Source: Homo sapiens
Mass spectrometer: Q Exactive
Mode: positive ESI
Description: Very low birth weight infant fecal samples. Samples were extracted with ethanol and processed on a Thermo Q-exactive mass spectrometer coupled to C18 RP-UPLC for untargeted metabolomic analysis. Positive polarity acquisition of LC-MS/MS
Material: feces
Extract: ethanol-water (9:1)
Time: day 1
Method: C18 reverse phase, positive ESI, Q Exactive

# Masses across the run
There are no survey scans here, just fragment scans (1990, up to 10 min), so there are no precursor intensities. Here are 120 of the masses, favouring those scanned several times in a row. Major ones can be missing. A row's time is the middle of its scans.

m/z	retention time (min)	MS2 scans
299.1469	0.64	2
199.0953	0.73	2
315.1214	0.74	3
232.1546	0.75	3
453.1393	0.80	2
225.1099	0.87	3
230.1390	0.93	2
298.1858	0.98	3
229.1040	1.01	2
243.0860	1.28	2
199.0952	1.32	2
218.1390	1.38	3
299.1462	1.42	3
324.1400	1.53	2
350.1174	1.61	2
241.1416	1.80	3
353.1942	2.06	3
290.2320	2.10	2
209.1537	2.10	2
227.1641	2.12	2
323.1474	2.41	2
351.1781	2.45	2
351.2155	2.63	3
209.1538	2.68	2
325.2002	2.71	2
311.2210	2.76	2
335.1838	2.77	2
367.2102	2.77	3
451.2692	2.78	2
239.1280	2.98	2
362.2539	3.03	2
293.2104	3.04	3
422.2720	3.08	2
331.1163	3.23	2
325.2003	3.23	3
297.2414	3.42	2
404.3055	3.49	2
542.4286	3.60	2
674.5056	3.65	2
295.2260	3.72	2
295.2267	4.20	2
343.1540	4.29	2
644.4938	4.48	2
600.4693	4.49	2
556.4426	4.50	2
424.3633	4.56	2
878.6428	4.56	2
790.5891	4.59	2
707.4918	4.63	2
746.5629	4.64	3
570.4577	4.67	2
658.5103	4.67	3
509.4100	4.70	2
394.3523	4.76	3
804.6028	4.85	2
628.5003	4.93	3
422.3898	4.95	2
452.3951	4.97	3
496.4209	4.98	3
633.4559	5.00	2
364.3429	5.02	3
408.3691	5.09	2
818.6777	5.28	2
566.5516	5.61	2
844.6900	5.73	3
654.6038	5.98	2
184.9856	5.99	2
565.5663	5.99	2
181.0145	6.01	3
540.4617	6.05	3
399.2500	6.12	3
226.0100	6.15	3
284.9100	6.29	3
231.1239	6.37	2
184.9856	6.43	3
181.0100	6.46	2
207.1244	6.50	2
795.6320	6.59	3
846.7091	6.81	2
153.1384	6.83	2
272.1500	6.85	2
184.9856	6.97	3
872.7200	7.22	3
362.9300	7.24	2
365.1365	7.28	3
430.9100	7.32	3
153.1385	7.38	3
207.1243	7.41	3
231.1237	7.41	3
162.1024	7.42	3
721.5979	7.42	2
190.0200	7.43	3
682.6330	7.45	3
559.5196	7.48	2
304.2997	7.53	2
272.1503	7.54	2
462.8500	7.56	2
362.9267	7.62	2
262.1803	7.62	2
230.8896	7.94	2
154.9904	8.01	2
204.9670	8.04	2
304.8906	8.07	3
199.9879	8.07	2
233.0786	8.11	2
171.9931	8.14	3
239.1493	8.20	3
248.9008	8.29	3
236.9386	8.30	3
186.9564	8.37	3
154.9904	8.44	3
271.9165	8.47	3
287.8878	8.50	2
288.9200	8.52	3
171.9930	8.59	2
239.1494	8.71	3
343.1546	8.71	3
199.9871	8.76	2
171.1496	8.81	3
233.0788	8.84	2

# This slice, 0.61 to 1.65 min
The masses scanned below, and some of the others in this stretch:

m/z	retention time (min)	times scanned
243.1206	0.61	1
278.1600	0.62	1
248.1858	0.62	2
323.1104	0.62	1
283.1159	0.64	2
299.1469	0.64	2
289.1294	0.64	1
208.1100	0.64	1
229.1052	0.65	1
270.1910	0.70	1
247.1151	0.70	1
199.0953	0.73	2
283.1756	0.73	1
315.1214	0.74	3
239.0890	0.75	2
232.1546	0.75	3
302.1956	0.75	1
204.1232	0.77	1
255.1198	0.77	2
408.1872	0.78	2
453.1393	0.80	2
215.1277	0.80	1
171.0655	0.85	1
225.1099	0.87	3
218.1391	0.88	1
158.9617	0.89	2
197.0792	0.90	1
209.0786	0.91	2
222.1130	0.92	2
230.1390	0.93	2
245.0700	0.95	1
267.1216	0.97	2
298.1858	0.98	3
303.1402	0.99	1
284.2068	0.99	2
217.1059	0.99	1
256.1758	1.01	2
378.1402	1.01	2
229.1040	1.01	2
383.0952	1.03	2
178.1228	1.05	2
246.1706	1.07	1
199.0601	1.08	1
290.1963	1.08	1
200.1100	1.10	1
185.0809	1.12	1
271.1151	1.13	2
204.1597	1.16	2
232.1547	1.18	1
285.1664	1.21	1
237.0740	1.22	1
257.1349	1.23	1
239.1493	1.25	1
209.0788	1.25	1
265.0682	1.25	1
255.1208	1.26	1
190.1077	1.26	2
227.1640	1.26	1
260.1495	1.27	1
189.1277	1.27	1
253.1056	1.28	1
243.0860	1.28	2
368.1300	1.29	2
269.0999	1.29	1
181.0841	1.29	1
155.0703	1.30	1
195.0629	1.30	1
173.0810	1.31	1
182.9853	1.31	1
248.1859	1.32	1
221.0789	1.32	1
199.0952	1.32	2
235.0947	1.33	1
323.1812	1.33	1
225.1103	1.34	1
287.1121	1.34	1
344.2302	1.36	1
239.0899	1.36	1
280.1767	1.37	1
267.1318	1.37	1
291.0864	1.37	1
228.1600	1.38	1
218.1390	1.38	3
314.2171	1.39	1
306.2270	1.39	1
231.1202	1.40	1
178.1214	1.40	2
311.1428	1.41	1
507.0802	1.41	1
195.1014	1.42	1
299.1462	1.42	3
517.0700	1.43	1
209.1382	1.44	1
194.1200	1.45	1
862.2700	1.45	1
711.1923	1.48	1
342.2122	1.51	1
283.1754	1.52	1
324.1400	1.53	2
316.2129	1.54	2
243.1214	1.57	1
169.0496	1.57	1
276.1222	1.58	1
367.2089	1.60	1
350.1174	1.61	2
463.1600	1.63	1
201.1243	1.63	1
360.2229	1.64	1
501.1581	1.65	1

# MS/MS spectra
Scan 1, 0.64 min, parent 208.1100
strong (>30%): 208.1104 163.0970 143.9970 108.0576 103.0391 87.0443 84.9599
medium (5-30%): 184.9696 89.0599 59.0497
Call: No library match. No confident formula. By mass alone: 89.0599 C4H9O2+, 87.0443 C4H7O2+, 59.0497 C3H7O+. Possible markers: 89.0599 (polyethylene glycol unit).

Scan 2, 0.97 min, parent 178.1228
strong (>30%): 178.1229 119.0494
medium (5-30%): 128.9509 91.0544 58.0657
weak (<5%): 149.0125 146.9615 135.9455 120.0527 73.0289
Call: [M]+ of C11H16NO; a weak lead is trimethyl(phenacyl)azanium, C[N+](C)(C)CC(=O)c1ccccc1 or something close to it. Confidence 0.51.
Candidates for C11H16NO [M]+, with the chance of each:
trimethyl(phenacyl)azanium, C[N+](C)(C)CC(=O)c1ccccc1 (0.26)
other (0.74)
Peaks:
178.1229 precursor
119.0494 C8H7O+ (loss of C3H9N)
91.0544 C7H7+ (loss of C4H9NO)
58.0657 C3H8N+

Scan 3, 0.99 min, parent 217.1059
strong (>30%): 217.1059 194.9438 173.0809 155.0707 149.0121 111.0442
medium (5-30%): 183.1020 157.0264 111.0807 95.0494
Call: Ion formula probably C10H17O5+. A better scan would help confirm this. Confidence 0.75.
Peaks:
217.1059 precursor
173.0809 C8H13O4+ (loss of C2H4O)
155.0707 C8H11O3+ (loss of C2H6O2)
111.0807 C7H11O+
111.0442 C6H7O2+
95.0494 C6H7O+

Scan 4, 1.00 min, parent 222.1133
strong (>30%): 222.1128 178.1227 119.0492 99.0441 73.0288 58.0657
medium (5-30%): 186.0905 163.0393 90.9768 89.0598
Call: Likely formula C12H15NO3 ([M+H]+, ion C12H16NO3+). Confidence 0.81.
Peaks:
222.1128 precursor
186.0905 C12H12NO+ (loss of 2 H2O)
178.1227 C11H16NO+ (loss of CO2)
163.0393 C9H7O3+ (loss of C3H9N)
119.0492 C8H7O+
99.0441 C5H7O2+
73.0288 C3H5O2+
58.0657 C3H8N+

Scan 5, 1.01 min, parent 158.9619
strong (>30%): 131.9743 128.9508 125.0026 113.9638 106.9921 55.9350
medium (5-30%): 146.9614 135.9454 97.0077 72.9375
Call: Reads as salt cluster ion. Confidence 0.80.

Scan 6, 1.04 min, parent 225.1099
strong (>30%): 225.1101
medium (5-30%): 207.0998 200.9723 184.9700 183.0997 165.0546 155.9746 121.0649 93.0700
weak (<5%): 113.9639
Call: Ion formula probably C10H18NaO4+. A better scan would help confirm this.

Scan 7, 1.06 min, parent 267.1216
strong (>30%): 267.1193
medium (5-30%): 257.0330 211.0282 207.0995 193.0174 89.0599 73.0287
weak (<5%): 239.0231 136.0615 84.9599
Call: Ion formula probably C12H20NaO5+. A better scan would help confirm this.

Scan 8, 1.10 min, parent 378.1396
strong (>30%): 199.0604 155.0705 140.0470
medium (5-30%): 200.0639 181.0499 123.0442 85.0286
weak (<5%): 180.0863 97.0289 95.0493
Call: Glucosyringic acid, COc1cc(C(=O)O)cc(OC)c1OC1OC(CO)C(O)C(O)C1O or a close isomer (C15H20O10, [M+NH4]+). Confidence 0.94. Class: Tannins.
Candidates for C15H20O10 [M+NH4]+, with the chance of each:
Glucosyringic acid, COc1cc(C(=O)O)cc(OC)c1OC1OC(CO)C(O)C(O)C1O (0.40)
Benzoic acid + 1O, 2MeO, O-Hex, COc1cc(C(=O)OC2OC(CO)C(O)C(O)C2O)cc(OC)c1O (0.12)
other (0.48)
Peaks:
199.0604 C9H11O5+
181.0499 C9H9O4+
180.0863 C6H14NO5+
155.0705 C8H11O3+
140.0470 C7H8O3+•
123.0442 C7H7O2+
97.0289 C5H5O2+
95.0493 C6H7O+
85.0286 C4H5O2+

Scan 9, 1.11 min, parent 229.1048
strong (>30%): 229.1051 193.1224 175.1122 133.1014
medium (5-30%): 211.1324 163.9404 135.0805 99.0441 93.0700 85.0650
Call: Ion formula probably C9H18NaO5+. This spectrum alone may not be enough to confirm it.

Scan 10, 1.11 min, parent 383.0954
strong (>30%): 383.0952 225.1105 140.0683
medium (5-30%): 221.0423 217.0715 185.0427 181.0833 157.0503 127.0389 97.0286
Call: Appears at about the same time as scan 8, and together they fit one molecule, C15H20O10, as [M+NH4]+ there and [M+Na]+ here. The ion is then C15H20NaO10+.
Peaks:
383.0952 precursor
221.0423 C9H10NaO5+
217.0715 C9H13O6+
185.0427 C6H10NaO5+
181.0833 C8H14NaO3+
157.0503 C7H9O4+
127.0389 C6H7O3+
97.0286 C5H5O2+

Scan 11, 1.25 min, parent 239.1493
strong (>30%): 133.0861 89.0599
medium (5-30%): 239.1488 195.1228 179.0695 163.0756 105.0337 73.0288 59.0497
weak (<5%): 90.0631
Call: Tentatively pentaethylene glycol, OCCOCCOCCOCCOCCO (C10H22O6, [M+H]+). Confidence 0.60. Class: Organooxygen compounds. A better scan would help confirm this.
Candidates for C10H22O6 [M+H]+, with the chance of each:
pentaethylene glycol, OCCOCCOCCOCCOCCO (0.60)
other (0.40)
Peaks:
239.1488 precursor
195.1228 C8H19O5+ (loss of C2H4O)
133.0861 C6H13O3+
105.0337 C7H5O+
89.0599 C4H9O2+
73.0288 C3H5O2+
59.0497 C3H7O+

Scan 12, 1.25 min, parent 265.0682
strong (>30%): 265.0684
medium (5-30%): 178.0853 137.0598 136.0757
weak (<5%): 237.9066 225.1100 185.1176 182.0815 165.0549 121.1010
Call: Ion formula probably C11H14NaO6+. A better scan would help confirm this.

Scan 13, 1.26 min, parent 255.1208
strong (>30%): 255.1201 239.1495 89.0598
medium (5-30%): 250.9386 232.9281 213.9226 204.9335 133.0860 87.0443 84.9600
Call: Ion formula probably C11H20NaO5+. A better scan would help confirm this.

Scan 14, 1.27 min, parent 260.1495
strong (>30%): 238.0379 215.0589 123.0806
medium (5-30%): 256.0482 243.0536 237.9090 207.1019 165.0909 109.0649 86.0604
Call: Ion formula probably C12H22NO5+.

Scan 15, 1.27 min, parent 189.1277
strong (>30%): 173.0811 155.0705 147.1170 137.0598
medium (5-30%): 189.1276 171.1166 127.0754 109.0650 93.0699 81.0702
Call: Ion formula probably C13H17O+. Much of the strong signal is not assigned to this ion.

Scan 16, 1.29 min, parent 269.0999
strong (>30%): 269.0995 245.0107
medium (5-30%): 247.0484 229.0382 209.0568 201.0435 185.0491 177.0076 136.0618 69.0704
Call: Ion formula probably C11H18NaO6+. A better scan would help confirm this.

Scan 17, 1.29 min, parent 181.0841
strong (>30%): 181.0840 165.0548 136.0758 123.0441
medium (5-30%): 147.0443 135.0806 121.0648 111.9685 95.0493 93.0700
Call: Ion formula probably C8H14NaO3+. A better scan would help confirm this.

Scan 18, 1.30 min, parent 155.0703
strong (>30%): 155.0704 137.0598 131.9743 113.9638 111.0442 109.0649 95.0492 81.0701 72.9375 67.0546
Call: The ion is C8H11O3+. Confidence 1.00.
Peaks:
155.0704 precursor
137.0598 C8H9O2+ (loss of H2O)
111.0442 C6H7O2+ (loss of C2H4O)
109.0649 C7H9O+ (loss of CH2O2)
95.0492 C6H7O+ (loss of C2H4O2)
81.0701 C6H9+ (loss of C2H2O3)
67.0546 C5H7+ (loss of C3H4O3)

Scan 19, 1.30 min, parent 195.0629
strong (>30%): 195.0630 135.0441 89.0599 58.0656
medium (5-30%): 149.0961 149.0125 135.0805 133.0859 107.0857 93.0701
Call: Ion formula probably C8H12NaO4+. A better scan would help confirm this. Confidence 0.77.
Peaks:
195.0630 precursor
135.0441 C8H7O2+
93.0701 C7H9+
89.0599 C4H9O2+

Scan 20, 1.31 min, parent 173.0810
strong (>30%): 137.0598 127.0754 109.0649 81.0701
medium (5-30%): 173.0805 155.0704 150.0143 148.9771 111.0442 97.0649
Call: Likely formula C8H12O4 ([M+H]+, ion C8H13O4+). Confidence 0.80.
Peaks:
173.0805 precursor
155.0704 C8H11O3+ (loss of H2O)
137.0598 C8H9O2+ (loss of 2 H2O)
127.0754 C7H11O2+ (loss of CH2O2)
111.0442 C6H7O2+ (loss of C2H6O2)
109.0649 C7H9O+ (loss of CH2O2 + H2O)
97.0649 C6H9O+ (loss of C2H4O3)
81.0701 C6H9+ (loss of C2H4O4)

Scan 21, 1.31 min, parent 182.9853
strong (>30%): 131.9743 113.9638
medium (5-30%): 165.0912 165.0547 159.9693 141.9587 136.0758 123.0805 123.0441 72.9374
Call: Likely iron adduct ion: FeC5H7N2O2+. A better scan would help confirm this. Confidence 0.92.

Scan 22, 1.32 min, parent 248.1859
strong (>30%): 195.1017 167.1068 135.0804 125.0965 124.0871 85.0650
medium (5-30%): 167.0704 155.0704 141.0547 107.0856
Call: Likely formula C12H22O4 ([M+NH4]+, ion C12H26NO4+). Confidence 0.92.
Peaks:
167.1068 C10H15O2+
135.0804 C9H11O+
125.0965 C8H13O+
107.0856 C8H11+
85.0650 C5H9O+

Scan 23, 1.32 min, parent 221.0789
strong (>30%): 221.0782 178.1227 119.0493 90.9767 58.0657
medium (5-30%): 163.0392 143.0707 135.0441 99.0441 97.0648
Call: Likely formula C10H14O4 ([M+Na]+, ion C10H14NaO4+).

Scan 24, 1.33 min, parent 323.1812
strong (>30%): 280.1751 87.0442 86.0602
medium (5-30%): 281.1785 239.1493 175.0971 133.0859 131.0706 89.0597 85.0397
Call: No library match. Candidate ion formulas, none certain: C13H27N2O7+ 0.35. Mass differences fit HNCO to 280.1751. By mass alone: 89.0597 C4H9O2+, 87.0442 C4H7O2+, 86.0602 C4H8NO+, 85.0397 C3H5N2O+. Possible markers: 89.0597 (polyethylene glycol unit).

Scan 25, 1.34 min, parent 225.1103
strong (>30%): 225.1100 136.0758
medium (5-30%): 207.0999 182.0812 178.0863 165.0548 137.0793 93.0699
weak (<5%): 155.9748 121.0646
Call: The ion is C10H18NaO4+. A better scan would help confirm this.

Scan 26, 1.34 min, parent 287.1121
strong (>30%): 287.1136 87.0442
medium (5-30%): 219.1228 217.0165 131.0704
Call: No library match. Candidate ion formulas, none certain: C13H19O7+ 0.89. Top candidate: [M+H]+ of C13H18O7. If C13H19O7+: assigned ions: 131.0704 C6H11O3+, 87.0442 C4H7O2+.

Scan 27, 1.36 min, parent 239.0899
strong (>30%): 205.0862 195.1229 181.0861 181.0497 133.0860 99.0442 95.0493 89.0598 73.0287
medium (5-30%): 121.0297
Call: Ion formula probably C12H15O5+. A better scan would help confirm this. Confidence 0.68.
Peaks:
181.0861 C10H13O3+ (loss of C2H2O2)
181.0497 C9H9O4+ (loss of C3H6O)
99.0442 C5H7O2+
95.0493 C6H7O+
89.0598 C4H9O2+
73.0287 C3H5O2+

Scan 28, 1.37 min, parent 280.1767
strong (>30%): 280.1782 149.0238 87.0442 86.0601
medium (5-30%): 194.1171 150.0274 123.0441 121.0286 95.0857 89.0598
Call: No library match. No confident formula. By mass alone: 95.0857 C7H11+, 89.0598 C4H9O2+, 87.0442 C4H7O2+, 86.0601 C4H8NO+. Possible markers: 89.0598 (polyethylene glycol unit).

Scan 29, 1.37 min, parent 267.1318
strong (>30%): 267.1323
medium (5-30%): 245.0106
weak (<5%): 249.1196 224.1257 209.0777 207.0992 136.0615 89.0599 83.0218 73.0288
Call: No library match. No confident formula. Mass differences fit HNCO to 224.1257. By mass alone: 89.0599 C4H9O2+, 73.0288 C3H5O2+.

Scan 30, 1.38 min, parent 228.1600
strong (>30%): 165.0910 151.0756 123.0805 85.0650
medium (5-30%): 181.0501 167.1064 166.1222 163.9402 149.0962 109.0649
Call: Likely formula C12H18O3 ([M+NH4]+, ion C12H22NO3+). Confidence 0.90.
Peaks:
167.1064 C10H15O2+ (loss of C2H7NO)
166.1222 C10H16NO+ (loss of C2H6O2)
165.0910 C10H13O2+
151.0756 C9H11O2+
149.0962 C10H13O+
123.0805 C8H11O+
109.0649 C7H9O+
85.0650 C5H9O+

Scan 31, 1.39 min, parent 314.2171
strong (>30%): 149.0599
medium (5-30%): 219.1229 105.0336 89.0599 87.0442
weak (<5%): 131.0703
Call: Ion formula probably C13H32NO7+. Another ion of the same compound would help confirm this. Confidence 0.78.
Peaks:
219.1229 C10H19O5+
149.0599 C9H9O2+
131.0703 C6H11O3+
105.0336 C7H5O+
89.0599 C4H9O2+
87.0442 C4H7O2+

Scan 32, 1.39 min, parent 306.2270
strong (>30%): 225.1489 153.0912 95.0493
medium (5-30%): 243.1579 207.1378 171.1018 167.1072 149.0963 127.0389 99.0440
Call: Ion formula probably C15H32NO5+. Confidence 0.69.
Peaks:
243.1579 C13H23O4+
225.1489 C13H21O3+
207.1378 C13H19O2+
167.1072 C10H15O2+
153.0912 C9H13O2+
149.0963 C10H13O+
127.0389 C6H7O3+
99.0440 C5H7O2+
95.0493 C6H7O+

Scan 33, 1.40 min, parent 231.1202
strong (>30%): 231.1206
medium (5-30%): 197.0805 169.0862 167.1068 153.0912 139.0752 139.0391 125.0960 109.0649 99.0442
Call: The ion is C9H20NaO5+. Another ion of the same compound would help confirm this.

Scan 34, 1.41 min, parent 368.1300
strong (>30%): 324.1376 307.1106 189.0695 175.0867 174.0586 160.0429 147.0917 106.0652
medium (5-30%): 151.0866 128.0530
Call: [M+H]+ of C16H21N3O5S; a weak lead is CC1(C)SC(C(NC(=O)C(N)c2ccccc2)C(=O)O)NC1C(=O)O or something close to it. Confidence 0.60. Class: Carboxylic acids and derivatives.
Peaks:
324.1376 C15H22N3O3S+ (loss of CO2)
307.1106 C15H19N2O3S+ (loss of CH3NO2)
175.0867 C10H11N2O+
174.0586 C7H12NO2S+
160.0429 C6H10NO2S+
151.0866 C8H11N2O+
147.0917 C9H11N2+
128.0530 C6H10NS+
106.0652 C7H8N+

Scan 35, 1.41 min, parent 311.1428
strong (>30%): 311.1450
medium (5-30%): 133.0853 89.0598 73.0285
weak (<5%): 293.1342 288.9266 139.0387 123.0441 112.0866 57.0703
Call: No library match. Candidate ion formulas, none certain: C15H23N2O3S+ 0.73. Top candidate: [M+H]+ of C15H22N2O3S. If C15H23N2O3S+: assigned product ions: 139.0387 C7H7O3+, 123.0441 C7H7O2+, 73.0285 C3H5O2+, 57.0703 C4H9+.

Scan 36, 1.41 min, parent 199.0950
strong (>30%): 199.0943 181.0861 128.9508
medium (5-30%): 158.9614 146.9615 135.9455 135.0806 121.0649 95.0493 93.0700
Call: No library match. No confident formula. By mass alone: 93.0700 C7H9+.

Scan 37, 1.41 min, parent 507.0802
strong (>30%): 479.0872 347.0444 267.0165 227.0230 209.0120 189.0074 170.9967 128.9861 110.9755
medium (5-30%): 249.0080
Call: Reads as metal adduct ion. Confidence 0.75.

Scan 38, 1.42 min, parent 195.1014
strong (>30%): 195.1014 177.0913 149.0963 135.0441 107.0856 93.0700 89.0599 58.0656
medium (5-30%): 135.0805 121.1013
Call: Likely formula C11H14O3 ([M+H]+, ion C11H15O3+). Confidence 0.86.
Peaks:
195.1014 precursor
177.0913 C11H13O2+ (loss of H2O)
149.0963 C10H13O+ (loss of CH2O2)
135.0805 C9H11O+ (loss of C2H4O2)
135.0441 C8H7O2+ (loss of C3H8O)
121.1013 C9H13+ (loss of C2H2O3)
107.0856 C8H11+ (loss of C3H4O3)
93.0700 C7H9+

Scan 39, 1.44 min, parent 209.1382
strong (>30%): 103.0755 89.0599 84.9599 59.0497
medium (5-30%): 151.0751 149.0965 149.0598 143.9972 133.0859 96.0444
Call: [M+H]+ of C9H20O5; a weak lead is COCCOCCOCCOCCO or something close to it. Confidence 0.52.
Candidates for C9H20O5 [M+H]+, with the chance of each:
COCCOCCOCCOCCO (0.42)
other (0.58)
Peaks:
133.0859 C6H13O3+ (loss of C3H8O2)
103.0755 C5H11O2+
89.0599 C4H9O2+
59.0497 C3H7O+

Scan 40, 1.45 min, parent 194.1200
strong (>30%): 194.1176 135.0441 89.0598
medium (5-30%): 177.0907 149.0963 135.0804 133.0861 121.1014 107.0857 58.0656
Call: Likely formula C11H15NO2 ([M+H]+, ion C11H16NO2+). Confidence 0.84.
Peaks:
194.1176 precursor
177.0907 C11H13O2+ (loss of NH3)
149.0963 C10H13O+ (loss of CH3NO)
135.0804 C9H11O+ (loss of C2H5NO)
135.0441 C8H7O2+ (loss of C3H9N)
121.1014 C9H13+ (loss of C2H3NO2)
107.0857 C8H11+ (loss of C3H5NO2)
58.0656 C3H8N+

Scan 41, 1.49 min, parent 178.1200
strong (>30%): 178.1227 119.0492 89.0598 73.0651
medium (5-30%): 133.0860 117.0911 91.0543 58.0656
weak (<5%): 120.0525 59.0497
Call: Likely formula C11H15NO ([M+H]+, ion C11H16NO+). Confidence 0.87.
Peaks:
178.1227 precursor
119.0492 C8H7O+ (loss of C3H9N)
91.0543 C7H7+ (loss of C4H9NO)
73.0651 C4H9O+
59.0497 C3H7O+
58.0656 C3H8N+

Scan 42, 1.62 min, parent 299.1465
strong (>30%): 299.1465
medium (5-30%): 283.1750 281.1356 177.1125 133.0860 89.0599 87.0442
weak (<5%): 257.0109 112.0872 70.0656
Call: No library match. No confident formula. Mass differences fit H2O to 281.1356. By mass alone: 89.0599 C4H9O2+, 87.0442 C4H7O2+, 70.0656 C4H8N+. Possible markers: 89.0599 (polyethylene glycol unit).

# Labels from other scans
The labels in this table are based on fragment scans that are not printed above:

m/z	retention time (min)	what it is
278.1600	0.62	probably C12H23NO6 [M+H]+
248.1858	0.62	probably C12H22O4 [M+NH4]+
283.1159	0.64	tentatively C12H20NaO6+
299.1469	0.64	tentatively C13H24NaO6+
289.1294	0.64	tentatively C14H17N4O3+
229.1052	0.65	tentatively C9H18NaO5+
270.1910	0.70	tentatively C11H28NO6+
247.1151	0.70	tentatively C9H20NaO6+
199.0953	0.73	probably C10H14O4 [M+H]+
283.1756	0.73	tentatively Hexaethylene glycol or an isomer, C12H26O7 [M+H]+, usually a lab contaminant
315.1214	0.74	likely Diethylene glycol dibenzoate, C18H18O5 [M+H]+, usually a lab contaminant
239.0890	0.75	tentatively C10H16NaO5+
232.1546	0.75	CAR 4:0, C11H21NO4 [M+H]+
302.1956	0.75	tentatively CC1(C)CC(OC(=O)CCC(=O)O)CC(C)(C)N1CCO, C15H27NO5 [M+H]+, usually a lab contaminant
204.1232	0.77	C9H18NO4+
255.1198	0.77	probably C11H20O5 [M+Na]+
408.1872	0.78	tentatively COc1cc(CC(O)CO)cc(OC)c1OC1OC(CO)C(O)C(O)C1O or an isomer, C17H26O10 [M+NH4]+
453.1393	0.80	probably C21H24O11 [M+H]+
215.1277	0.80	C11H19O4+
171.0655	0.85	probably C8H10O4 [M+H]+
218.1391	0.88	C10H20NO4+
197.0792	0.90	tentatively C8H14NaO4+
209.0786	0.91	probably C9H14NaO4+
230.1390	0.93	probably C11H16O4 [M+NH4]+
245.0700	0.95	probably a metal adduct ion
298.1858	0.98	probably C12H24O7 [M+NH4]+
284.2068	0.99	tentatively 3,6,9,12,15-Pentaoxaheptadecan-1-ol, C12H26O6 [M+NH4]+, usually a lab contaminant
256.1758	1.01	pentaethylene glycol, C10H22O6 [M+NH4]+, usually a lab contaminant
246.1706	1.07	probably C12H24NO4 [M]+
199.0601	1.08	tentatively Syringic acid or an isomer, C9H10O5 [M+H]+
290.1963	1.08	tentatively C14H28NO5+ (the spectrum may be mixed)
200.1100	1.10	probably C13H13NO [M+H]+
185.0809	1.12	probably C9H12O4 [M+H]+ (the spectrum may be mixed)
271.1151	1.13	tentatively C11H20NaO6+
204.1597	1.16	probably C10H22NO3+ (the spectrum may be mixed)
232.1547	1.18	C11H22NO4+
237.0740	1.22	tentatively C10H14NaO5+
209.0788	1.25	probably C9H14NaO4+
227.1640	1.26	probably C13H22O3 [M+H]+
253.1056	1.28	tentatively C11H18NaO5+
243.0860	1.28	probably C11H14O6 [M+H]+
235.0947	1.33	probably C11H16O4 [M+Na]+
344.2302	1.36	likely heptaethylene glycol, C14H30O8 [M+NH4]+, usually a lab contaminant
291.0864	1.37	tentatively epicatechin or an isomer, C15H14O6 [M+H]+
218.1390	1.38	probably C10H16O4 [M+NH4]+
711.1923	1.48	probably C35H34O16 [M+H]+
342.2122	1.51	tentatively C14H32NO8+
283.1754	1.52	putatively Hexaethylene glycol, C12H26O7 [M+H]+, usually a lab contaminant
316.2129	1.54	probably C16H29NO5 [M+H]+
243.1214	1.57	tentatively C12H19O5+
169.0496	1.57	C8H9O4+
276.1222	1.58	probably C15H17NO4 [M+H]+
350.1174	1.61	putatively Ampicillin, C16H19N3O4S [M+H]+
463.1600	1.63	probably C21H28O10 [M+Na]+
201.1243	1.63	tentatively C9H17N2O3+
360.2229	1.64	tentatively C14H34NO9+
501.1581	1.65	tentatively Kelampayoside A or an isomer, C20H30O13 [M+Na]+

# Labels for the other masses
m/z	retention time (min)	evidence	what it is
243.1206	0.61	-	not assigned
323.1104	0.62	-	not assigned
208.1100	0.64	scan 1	not assigned
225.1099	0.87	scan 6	tentatively C10H18NaO4+
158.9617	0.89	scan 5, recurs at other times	probably a salt cluster ion (perhaps background, or a peak's tail)
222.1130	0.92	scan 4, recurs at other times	probably C12H15NO3 [M+H]+ (perhaps background, or a peak's tail)
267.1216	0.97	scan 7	tentatively C12H20NaO5+
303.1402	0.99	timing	probably [M+Na]+ of the molecule that gives 298.1858 (C12H24O7)
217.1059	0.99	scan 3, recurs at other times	tentatively C10H17O5+ (perhaps background, or a peak's tail)
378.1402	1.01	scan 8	Glucosyringic acid or an isomer, C15H20O10 [M+NH4]+
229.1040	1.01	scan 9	tentatively C9H18NaO5+
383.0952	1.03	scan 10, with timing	probably [M+Na]+ of the molecule that gives 378.1402 (Glucosyringic acid or an isomer)
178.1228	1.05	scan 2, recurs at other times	tentatively trimethyl(phenacyl)azanium or an isomer, C11H16NO [M]+ (perhaps background, or a peak's tail)
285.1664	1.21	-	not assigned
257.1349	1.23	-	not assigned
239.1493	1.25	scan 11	tentatively pentaethylene glycol, C10H22O6 [M+H]+, usually a lab contaminant
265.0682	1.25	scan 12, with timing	probably [M+Na]+ of the molecule that gives 243.0860 (C11H14O6)
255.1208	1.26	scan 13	tentatively C11H20NaO5+
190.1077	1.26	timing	probably [M+NH4]+ of the molecule that gives 173.0810 (C8H12O4)
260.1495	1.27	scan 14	tentatively C12H22NO5+
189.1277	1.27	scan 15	tentatively C13H17O+ (the spectrum may be mixed)
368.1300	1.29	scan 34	tentatively CC1(C)SC(C(NC(=O)C(N)c2ccccc2)C(=O)O)NC1C(=O)O or an isomer, C16H21N3O5S [M+H]+
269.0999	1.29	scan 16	tentatively C11H18NaO6+
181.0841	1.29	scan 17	tentatively C8H14NaO3+
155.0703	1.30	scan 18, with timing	probably [M+H-H2O]+ of the molecule that gives 173.0810 (C8H12O4)
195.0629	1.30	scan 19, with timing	probably [M+Na]+ of the molecule that gives 173.0810 (C8H12O4)
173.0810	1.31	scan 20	probably C8H12O4 [M+H]+
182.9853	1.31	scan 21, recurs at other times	probably an iron adduct ion (perhaps background, or a peak's tail)
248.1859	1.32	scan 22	probably C12H22O4 [M+NH4]+
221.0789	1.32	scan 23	probably C10H14O4 [M+Na]+
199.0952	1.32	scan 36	not assigned
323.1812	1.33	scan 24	not assigned
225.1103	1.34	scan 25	probably C10H18NaO4+
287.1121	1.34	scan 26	not assigned
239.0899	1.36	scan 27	tentatively C12H15O5+
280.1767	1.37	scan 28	not assigned
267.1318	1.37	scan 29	not assigned
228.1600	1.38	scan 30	probably C12H18O3 [M+NH4]+
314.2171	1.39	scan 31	tentatively C13H32NO7+
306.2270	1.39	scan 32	tentatively C15H32NO5+
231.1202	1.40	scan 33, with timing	probably [M+Na]+ of the molecule that gives 209.1382 (tentatively COCCOCCOCCOCCO or an isomer), usually a lab contaminant
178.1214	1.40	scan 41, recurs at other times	probably C11H15NO [M+H]+ (perhaps background, or a peak's tail)
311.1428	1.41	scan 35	not assigned
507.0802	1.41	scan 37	probably a metal adduct ion
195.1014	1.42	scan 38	probably C11H14O3 [M+H]+
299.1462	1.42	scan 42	not assigned
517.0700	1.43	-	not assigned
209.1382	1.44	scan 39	tentatively COCCOCCOCCOCCO or an isomer, C9H20O5 [M+H]+, usually a lab contaminant
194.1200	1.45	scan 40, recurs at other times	probably C11H15NO2 [M+H]+ (perhaps background, or a peak's tail)
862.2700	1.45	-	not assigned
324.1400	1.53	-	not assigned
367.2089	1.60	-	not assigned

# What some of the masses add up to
- At 0.98 min, 2 masses probably come from one molecule, C12H24O7: 298.1858 [M+NH4]+ and 303.1402 [M+Na]+.
- At 1.01 min, 2 masses probably come from one molecule, Glucosyringic acid or an isomer (C15H20O10): 378.1402 [M+NH4]+ and 383.0952 [M+Na]+.
- At 1.28 min, 2 masses probably come from one molecule, C11H14O6: 243.0860 [M+H]+ and 265.0682 [M+Na]+.
- At 1.31 min, 4 masses probably come from one molecule, C8H12O4: 173.0810 [M+H]+, 195.0629 [M+Na]+, 190.1077 [M+NH4]+ and 155.0703 [M+H-H2O]+.
- At 1.44 min, 2 masses probably come from one molecule, tentatively COCCOCCOCCOCCO or an isomer (C9H20O5), usually a lab contaminant: 209.1382 [M+H]+ and 231.1202 [M+Na]+.